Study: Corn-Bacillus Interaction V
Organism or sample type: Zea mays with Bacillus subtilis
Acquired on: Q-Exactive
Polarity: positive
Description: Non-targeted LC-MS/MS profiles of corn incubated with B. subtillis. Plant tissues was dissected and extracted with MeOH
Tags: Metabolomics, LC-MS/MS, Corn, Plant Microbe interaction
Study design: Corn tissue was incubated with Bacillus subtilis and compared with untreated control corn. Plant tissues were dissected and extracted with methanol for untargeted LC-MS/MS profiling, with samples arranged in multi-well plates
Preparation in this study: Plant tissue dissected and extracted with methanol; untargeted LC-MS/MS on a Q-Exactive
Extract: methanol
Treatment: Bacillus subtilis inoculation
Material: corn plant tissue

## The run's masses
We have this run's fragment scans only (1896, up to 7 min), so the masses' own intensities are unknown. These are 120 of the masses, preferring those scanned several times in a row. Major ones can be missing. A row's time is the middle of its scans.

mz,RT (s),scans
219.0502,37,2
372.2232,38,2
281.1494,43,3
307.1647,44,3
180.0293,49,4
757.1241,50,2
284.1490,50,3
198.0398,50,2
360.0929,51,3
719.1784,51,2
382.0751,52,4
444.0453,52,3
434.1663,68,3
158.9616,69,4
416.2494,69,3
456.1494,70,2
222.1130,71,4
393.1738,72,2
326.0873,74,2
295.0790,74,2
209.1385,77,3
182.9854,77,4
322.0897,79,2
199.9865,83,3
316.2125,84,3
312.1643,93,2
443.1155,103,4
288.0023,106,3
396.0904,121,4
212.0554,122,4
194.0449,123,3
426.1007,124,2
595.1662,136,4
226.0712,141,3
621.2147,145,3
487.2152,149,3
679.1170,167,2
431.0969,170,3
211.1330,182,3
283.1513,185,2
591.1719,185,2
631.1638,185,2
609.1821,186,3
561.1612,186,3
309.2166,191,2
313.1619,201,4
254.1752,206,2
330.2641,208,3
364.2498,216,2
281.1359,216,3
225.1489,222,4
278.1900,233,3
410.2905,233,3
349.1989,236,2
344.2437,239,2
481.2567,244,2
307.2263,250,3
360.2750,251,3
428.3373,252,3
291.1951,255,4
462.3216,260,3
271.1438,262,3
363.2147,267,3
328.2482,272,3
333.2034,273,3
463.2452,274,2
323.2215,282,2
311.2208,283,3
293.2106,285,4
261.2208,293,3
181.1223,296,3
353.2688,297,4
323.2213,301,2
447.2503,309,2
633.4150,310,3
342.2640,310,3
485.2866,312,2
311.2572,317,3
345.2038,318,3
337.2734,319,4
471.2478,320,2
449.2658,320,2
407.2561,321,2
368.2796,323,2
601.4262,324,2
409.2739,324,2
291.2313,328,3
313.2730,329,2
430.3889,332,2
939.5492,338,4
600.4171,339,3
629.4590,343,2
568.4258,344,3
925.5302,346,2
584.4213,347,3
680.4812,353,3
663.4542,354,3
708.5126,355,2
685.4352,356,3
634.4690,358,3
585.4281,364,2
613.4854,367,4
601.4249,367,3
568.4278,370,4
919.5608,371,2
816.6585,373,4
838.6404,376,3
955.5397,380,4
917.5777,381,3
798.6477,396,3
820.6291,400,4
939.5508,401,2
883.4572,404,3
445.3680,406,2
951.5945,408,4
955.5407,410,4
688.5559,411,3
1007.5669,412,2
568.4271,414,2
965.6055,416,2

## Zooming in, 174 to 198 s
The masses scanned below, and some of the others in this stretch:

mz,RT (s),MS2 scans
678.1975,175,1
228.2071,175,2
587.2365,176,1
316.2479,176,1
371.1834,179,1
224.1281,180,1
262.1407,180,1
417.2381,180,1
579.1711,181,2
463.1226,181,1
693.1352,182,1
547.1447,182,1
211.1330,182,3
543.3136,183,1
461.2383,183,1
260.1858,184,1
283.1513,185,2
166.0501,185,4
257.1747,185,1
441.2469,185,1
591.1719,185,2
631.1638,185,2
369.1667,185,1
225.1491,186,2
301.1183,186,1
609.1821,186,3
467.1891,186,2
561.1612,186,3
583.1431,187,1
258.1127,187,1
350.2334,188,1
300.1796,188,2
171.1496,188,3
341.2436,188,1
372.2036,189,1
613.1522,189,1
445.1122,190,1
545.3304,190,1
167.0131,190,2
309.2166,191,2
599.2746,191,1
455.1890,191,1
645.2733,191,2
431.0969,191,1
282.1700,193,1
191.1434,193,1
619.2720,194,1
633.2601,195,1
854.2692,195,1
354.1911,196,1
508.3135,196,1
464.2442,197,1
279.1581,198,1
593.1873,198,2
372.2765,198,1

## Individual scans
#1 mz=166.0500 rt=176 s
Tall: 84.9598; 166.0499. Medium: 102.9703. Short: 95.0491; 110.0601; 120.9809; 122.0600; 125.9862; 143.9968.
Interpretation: Likely calcium adduct ion: CaC2H12N3O3+.

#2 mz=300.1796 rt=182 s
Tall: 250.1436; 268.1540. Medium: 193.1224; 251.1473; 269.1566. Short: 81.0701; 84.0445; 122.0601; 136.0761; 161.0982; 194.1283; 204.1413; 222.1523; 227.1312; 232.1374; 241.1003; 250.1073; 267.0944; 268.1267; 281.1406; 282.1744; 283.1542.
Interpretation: Best ion formula, uncertain: C15H26NO5+.
Peaks:
  268.1540 = C14H22NO4+ (CH4O lost)
  250.1436 = C14H20NO3+
  193.1224 = C12H17O2+
  122.0601 = C7H8NO+
  84.0445 = C4H6NO+

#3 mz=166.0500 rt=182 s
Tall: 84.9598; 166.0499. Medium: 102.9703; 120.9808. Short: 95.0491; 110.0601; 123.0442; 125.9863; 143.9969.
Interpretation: Likely calcium adduct ion: CaC2H12N3O3+.

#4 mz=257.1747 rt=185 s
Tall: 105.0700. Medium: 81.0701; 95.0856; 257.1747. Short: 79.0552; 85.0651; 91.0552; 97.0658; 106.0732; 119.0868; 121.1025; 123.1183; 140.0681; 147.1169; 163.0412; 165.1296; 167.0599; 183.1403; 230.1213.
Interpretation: Best ion formula, uncertain: C14H25O4+.
Peaks:
  257.1747 = C14H25O4+ (precursor)
  147.1169 = C11H15+
  105.0700 = C8H9+
  97.0658 = C6H9O+
  95.0856 = C7H11+
  85.0651 = C5H9O+
  81.0701 = C6H9+

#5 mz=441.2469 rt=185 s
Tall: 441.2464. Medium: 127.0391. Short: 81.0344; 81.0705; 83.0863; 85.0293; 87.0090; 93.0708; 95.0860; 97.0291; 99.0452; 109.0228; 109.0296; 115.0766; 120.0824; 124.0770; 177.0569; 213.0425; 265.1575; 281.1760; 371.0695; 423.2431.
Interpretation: Small ions: 97.0291 C5H5O2+, 95.0860 C7H11+, 93.0708 C7H9+, 85.0293 C4H5O2+, 83.0863 C6H11+, 81.0705 C6H9+, 81.0344 C5H5O+.

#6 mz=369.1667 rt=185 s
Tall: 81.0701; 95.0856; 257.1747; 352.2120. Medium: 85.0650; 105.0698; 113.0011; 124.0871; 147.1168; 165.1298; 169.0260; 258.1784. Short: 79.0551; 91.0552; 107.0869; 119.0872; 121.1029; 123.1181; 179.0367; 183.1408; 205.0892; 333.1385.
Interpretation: Small ions: 147.1168 C11H15+, 105.0698 C8H9+, 95.0856 C7H11+, 91.0552 C7H7+, 81.0701 C6H9+, 79.0551 C6H7+.

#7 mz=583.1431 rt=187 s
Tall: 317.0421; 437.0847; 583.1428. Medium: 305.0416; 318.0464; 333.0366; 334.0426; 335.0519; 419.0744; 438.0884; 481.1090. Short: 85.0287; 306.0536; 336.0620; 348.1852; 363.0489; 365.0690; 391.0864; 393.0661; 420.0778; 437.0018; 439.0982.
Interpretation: C27H28NaO13+; most likely C27H28O13 as [M+Na]+. No structure assigned.
Peaks:
  583.1428 = C27H28NaO13+ (precursor)
  481.1090 = C23H22NaO10+
  439.0982 = C21H20NaO9+
  437.0847 = C21H18NaO9+
  419.0744 = C21H16NaO8+
  335.0519 = C17H12NaO6+
  334.0426 = C17H11NaO6+•
  333.0366 = C17H10NaO6+
  317.0421 = C17H10NaO5+
  305.0416 = C16H10NaO5+
  85.0287 = C4H5O2+
Candidates for C27H28O13 [M+Na]+, with the chance of each:
  Apimaysin, CC1OC(c2c(O)cc3oc(-c4ccc(O)cc4)cc(=O)c3c2O)C(OC2OC(C)C(O)C(O)C2O)C(O)C1=O 0.28
  CC1OC(c2c(O)cc(O)c3c(=O)cc(-c4ccc(O)cc4)oc23)C(OC2OC(C)C(O)C(O)C2O)C(O)C1=O (in silico) 0.06
  none of these 0.66

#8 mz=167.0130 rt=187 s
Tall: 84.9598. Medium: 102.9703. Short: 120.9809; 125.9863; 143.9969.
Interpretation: Likely inorganic or metal-containing ion.

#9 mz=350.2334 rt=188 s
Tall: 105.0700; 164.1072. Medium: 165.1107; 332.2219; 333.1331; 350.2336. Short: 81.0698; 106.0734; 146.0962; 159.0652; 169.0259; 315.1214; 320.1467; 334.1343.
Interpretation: Tentative formulas, best first: C20H32NO4+, score 0.92. Assuming C20H32NO4+: assigned product ions: 332.2219 C20H30NO3+, 164.1072 C10H14NO+, 105.0700 C8H9+. Neutral losses: H2O to 332.2219.

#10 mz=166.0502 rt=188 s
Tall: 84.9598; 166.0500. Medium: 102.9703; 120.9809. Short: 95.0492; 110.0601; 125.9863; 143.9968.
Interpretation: Likely calcium adduct ion: CaC2H12N3O3+.

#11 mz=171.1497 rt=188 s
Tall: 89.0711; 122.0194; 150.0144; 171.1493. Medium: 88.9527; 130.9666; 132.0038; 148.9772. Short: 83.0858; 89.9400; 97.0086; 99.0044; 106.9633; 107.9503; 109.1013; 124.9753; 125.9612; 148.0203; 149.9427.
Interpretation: Best ion formula, uncertain: C9H19N2O+. This spectrum alone may not be enough to confirm it. Much of the strong signal is not assigned to this ion.

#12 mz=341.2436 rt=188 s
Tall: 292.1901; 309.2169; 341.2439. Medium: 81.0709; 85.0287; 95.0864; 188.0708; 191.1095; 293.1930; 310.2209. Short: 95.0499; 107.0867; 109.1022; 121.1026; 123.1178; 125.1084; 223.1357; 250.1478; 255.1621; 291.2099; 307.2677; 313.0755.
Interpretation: Best ion formula, uncertain: C18H33N2O4+. This spectrum alone may not be enough to confirm it.
Peaks:
  341.2439 = C18H33N2O4+ (precursor)
  309.2169 = C17H29N2O3+ (CH4O lost)
  292.1901 = C17H26NO3+
  125.1084 = C7H13N2+
  123.1178 = C9H15+
  109.1022 = C8H13+
  95.0864 = C7H11+
  95.0499 = C6H7O+
  85.0287 = C4H5O2+
  81.0709 = C6H9+

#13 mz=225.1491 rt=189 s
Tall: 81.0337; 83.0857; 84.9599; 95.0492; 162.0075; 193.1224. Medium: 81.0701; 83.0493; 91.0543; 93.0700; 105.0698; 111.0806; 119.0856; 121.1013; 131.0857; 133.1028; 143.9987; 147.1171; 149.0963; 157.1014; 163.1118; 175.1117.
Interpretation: C13H21O3+; most likely C13H20O3 as [M+H]+. No structure assigned.
Peaks:
  193.1224 = C12H17O2+ (CH4O lost)
  175.1117 = C12H15O+
  163.1118 = C11H15O+ (C2H6O2 lost)
  157.1014 = C12H13+
  149.0963 = C10H13O+ (C3H8O2 lost)
  147.1171 = C11H15+ (C2H6O3 lost)
  131.0857 = C10H11+
  121.1013 = C9H13+
  119.0856 = C9H11+
  111.0806 = C7H11O+
  105.0698 = C8H9+
  95.0492 = C6H7O+
  93.0700 = C7H9+
  91.0543 = C7H7+
  83.0857 = C6H11+
  83.0493 = C5H7O+
  81.0701 = C6H9+
  81.0337 = C5H5O+
Candidates for C13H20O3 [M+H]+, with the chance of each:
  methyl 8-(furan-2-yl)octanoate, COC(=O)CCCCCCCc1ccco1 0.35
  none of these 0.65

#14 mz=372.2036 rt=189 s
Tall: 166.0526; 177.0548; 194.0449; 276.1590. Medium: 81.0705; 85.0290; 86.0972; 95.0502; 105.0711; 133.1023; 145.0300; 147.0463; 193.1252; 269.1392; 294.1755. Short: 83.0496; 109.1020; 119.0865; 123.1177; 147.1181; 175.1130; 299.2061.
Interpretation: Best ion formula, uncertain: C18H30NO7+. A better scan would help confirm this.
Peaks:
  276.1590 = C16H22NO3+
  269.1392 = C14H21O5+
  194.0449 = C9H8NO4+
  177.0548 = C10H9O3+
  175.1130 = C12H15O+
  133.1023 = C10H13+
  123.1177 = C9H15+
  119.0865 = C9H11+
  109.1020 = C8H13+
  95.0502 = C6H7O+
  86.0972 = C5H12N+
  85.0290 = C4H5O2+
  83.0496 = C5H7O+
  81.0705 = C6H9+

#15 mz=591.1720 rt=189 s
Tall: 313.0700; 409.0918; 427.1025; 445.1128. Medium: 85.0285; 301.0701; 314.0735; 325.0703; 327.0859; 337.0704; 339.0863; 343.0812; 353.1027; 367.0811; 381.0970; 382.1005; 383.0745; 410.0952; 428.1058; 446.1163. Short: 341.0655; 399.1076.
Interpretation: Level 3: related to the [M+H]+ ion of Cassiaoccidentalin A, CC1OC(c2c(O)cc3oc(-c4ccc(O)cc4)cc(=O)c3c2O)C(OC2OC(C)C(O)C(O)C2O)C(=O)C1O, with +CH2O (+30.0106 Da). 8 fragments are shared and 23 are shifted. That gives C28H30O14 ([M+H]+). Treat the relationship as a lead only.
Peaks:
  445.1128 = C22H21O10+
  427.1025 = C22H19O9+
  409.0918 = C22H17O8+
  399.1076 = C21H19O8+
  383.0745 = C20H15O8+
  381.0970 = C21H17O7+
  367.0811 = C20H15O7+
  353.1027 = C20H17O6+
  343.0812 = C18H15O7+
  341.0655 = C18H13O7+
  339.0863 = C19H15O6+
  337.0704 = C19H13O6+
  327.0859 = C18H15O6+
  325.0703 = C18H13O6+
  313.0700 = C17H13O6+
  301.0701 = C16H13O6+
  85.0285 = C4H5O2+

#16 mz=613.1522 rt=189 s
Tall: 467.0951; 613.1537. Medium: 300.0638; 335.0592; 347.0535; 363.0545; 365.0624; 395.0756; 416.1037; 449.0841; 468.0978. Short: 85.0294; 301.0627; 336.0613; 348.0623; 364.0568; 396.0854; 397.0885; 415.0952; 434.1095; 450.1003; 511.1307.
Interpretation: Comes out with scan 15, and together they fit one molecule, C28H30O14, as [M+H]+ there and [M+Na]+ here. That would make the ion C28H30NaO14+.
Peaks:
  613.1537 = C28H30NaO14+ (precursor)
  467.0951 = C22H20NaO10+
  449.0841 = C22H18NaO9+
  397.0885 = C19H18NaO8+
  365.0624 = C18H14NaO7+
  300.0638 = C16H12O6+•
  85.0294 = C4H5O2+

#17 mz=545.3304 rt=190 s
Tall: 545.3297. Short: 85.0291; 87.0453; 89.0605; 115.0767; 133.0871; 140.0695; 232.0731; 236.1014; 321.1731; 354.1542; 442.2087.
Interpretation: [M+Na]+ of C26H50O10; best candidate, uncertain: bis[2-[2-(2-butoxyethoxy)ethoxy]ethyl] hexanedioate, CCCCOCCOCCOCCOC(=O)CCCCC(=O)OCCOCCOCCOCCCC.
Peaks:
  545.3297 = C26H50NaO10+ (precursor)
  232.0731 = C13H12O4+•
  89.0605 = C4H9O2+
  85.0291 = C4H5O2+

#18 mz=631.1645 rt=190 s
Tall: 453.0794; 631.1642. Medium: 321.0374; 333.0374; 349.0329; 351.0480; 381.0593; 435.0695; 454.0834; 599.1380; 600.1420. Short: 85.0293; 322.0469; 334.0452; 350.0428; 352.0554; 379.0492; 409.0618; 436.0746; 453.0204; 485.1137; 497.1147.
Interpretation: C28H32NaO15+; most likely C28H32O15 as [M+Na]+. No structure assigned.
Peaks:
  631.1642 = C28H32NaO15+ (precursor)
  599.1380 = C27H28NaO14+ (CH4O lost)
  453.0794 = C21H18NaO10+
  435.0695 = C21H16NaO9+
  349.0329 = C17H10NaO7+
  85.0293 = C4H5O2+

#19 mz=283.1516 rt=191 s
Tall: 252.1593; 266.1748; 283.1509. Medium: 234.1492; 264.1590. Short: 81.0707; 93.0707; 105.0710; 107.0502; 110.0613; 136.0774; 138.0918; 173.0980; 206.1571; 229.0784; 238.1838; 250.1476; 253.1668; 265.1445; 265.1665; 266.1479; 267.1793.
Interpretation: Best ion formula, uncertain: C13H24NaO5+. A better scan would help confirm this. Much of the strong signal is not assigned to this ion.

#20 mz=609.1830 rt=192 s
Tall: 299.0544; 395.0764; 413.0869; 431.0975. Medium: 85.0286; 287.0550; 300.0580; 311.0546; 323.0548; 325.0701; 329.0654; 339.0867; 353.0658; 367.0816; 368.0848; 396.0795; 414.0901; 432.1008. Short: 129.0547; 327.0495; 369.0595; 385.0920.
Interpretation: Elutes with scan 18, and together they fit one molecule, C28H32O15, as [M+Na]+ there and [M+H]+ here. That would make the ion C28H33O15+.
Peaks:
  431.0975 = C21H19O10+
  413.0869 = C21H17O9+
  385.0920 = C20H17O8+
  369.0595 = C19H13O8+
  367.0816 = C20H15O7+
  353.0658 = C19H13O7+
  339.0867 = C19H15O6+
  329.0654 = C17H13O7+
  327.0495 = C17H11O7+
  325.0701 = C18H13O6+
  323.0548 = C18H11O6+
  311.0546 = C17H11O6+
  299.0544 = C16H11O6+
  287.0550 = C15H11O6+
  129.0547 = C6H9O3+
  85.0286 = C4H5O2+

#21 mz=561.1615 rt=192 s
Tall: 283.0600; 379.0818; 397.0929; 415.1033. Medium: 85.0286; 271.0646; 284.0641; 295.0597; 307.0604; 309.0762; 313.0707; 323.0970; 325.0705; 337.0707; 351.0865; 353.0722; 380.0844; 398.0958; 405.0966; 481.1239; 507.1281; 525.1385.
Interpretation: Appears at about the same time as scan 7, and the two masses fit one molecule, C27H28O13, as [M+Na]+ there and [M+H]+ here. [M+H]+ of C27H28O13; probably cassiaoccidentalin A, CC1OC(c2c(O)cc3oc(-c4ccc(O)cc4)cc(=O)c3c2O)C(OC2OC(C)C(O)C(O)C2O)C(=O)C1O or a near isomer. Likely class: Flavonoids.
Peaks:
  525.1385 = C27H25O11+ (2 H2O lost)
  507.1281 = C27H23O10+ (3 H2O lost)
  415.1033 = C21H19O9+
  397.0929 = C21H17O8+
  379.0818 = C21H15O7+
  353.0722 = C12H17O12+
  351.0865 = C20H15O6+
  337.0707 = C19H13O6+
  325.0705 = C18H13O6+
  323.0970 = C12H19O10+
  313.0707 = C17H13O6+
  309.0762 = C18H13O5+
  307.0604 = C18H11O5+
  295.0597 = C17H11O5+
  283.0600 = C16H11O5+
  271.0646 = C8H15O10+
  85.0286 = C4H5O2+

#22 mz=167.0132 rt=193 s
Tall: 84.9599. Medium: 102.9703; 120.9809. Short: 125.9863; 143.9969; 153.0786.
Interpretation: Likely inorganic or metal-containing ion.

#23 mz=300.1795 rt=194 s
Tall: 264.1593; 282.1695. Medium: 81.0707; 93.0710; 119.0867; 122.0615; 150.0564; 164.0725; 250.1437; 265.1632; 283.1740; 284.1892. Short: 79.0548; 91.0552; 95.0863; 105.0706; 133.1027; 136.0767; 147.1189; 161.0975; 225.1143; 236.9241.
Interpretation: Best ion formula, uncertain: C15H26NO5+.
Peaks:
  282.1695 = C15H24NO4+ (H2O lost)
  264.1593 = C15H22NO3+ (2 H2O lost)
  250.1437 = C14H20NO3+
  136.0767 = C8H10NO+
  105.0706 = C8H9+
  95.0863 = C7H11+
  93.0710 = C7H9+
  91.0552 = C7H7+
  81.0707 = C6H9+
  79.0548 = C6H7+

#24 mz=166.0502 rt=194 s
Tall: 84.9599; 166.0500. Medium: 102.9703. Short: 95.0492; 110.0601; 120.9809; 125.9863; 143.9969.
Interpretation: Likely calcium adduct ion: CaC2H12N3O3+.

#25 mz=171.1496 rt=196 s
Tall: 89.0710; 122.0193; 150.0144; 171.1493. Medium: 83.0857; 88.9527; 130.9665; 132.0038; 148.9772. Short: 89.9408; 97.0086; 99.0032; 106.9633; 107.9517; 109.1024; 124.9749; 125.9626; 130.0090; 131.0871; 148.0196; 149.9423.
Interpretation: Best ion formula, uncertain: C9H19N2O+. This spectrum alone may not be enough to confirm it. Much of the strong signal is not assigned to this ion.

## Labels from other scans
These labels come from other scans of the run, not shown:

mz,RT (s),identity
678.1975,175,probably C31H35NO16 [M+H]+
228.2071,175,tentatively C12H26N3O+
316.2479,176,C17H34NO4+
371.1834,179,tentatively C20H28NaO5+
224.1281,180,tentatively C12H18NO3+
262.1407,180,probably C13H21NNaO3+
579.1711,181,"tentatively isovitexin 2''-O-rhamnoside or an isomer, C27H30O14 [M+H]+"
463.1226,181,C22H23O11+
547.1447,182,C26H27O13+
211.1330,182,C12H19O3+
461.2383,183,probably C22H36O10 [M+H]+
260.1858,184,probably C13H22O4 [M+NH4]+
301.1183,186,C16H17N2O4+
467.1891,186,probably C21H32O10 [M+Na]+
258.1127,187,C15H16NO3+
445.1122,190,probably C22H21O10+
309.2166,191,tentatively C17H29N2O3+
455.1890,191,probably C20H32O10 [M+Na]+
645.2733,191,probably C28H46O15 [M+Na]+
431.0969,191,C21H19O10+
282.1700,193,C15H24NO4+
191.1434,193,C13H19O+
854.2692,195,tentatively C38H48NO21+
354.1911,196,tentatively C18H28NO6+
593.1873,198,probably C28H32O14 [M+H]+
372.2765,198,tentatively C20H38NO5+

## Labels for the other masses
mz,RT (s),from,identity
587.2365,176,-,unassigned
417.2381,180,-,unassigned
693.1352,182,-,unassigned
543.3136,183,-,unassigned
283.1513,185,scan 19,tentatively C13H24NaO5+ (the spectrum may be mixed)
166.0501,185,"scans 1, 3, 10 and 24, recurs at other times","probably a calcium adduct ion (perhaps background, or a peak's tail)"
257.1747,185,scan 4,tentatively C14H25O4+
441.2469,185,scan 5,unassigned
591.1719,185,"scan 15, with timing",probably [M+H-H2O]+ of the molecule that gives 609.1821 (C28H32O15)
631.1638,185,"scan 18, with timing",probably [M+Na]+ of the molecule that gives 609.1821 (C28H32O15)
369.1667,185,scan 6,unassigned
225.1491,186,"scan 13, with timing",probably [M+H-H2O]+ of the molecule that gives 260.1858 (C13H22O4)
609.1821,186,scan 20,probably C28H32O15 [M+H]+
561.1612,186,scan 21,"likely cassiaoccidentalin A or an isomer, C27H28O13 [M+H]+"
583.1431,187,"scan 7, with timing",probably [M+Na]+ of the molecule that gives 561.1612 (likely cassiaoccidentalin A or an isomer)
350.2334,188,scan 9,unassigned
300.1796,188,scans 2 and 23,tentatively C15H26NO5+
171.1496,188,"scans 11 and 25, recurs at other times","tentatively C9H19N2O+ (the spectrum may be mixed) (perhaps background, or a peak's tail)"
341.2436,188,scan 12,tentatively C18H33N2O4+
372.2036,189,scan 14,tentatively C18H30NO7+
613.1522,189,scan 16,probably C28H30O14 [M+Na]+
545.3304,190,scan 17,"tentatively bis[2-[2-(2-butoxyethoxy)ethoxy]ethyl] hexanedioate, C26H50O10 [M+Na]+, usually a lab contaminant"
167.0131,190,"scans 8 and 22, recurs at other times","probably an inorganic or metal-containing ion (perhaps background, or a peak's tail)"
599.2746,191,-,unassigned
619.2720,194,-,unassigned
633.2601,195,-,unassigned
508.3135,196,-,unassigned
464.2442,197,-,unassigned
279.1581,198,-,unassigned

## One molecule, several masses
- At 184 s, 2 masses probably come from one molecule, C13H22O4: 260.1858 [M+NH4]+ and 225.1491 [M+H-H2O]+.
- At 186 s, 3 masses probably come from one molecule, C28H32O15: 609.1821 [M+H]+, 631.1638 [M+Na]+ and 591.1719 [M+H-H2O]+.
- At 186 s, 2 masses probably come from one molecule, likely cassiaoccidentalin A or an isomer (C27H28O13): 561.1612 [M+H]+ and 583.1431 [M+Na]+.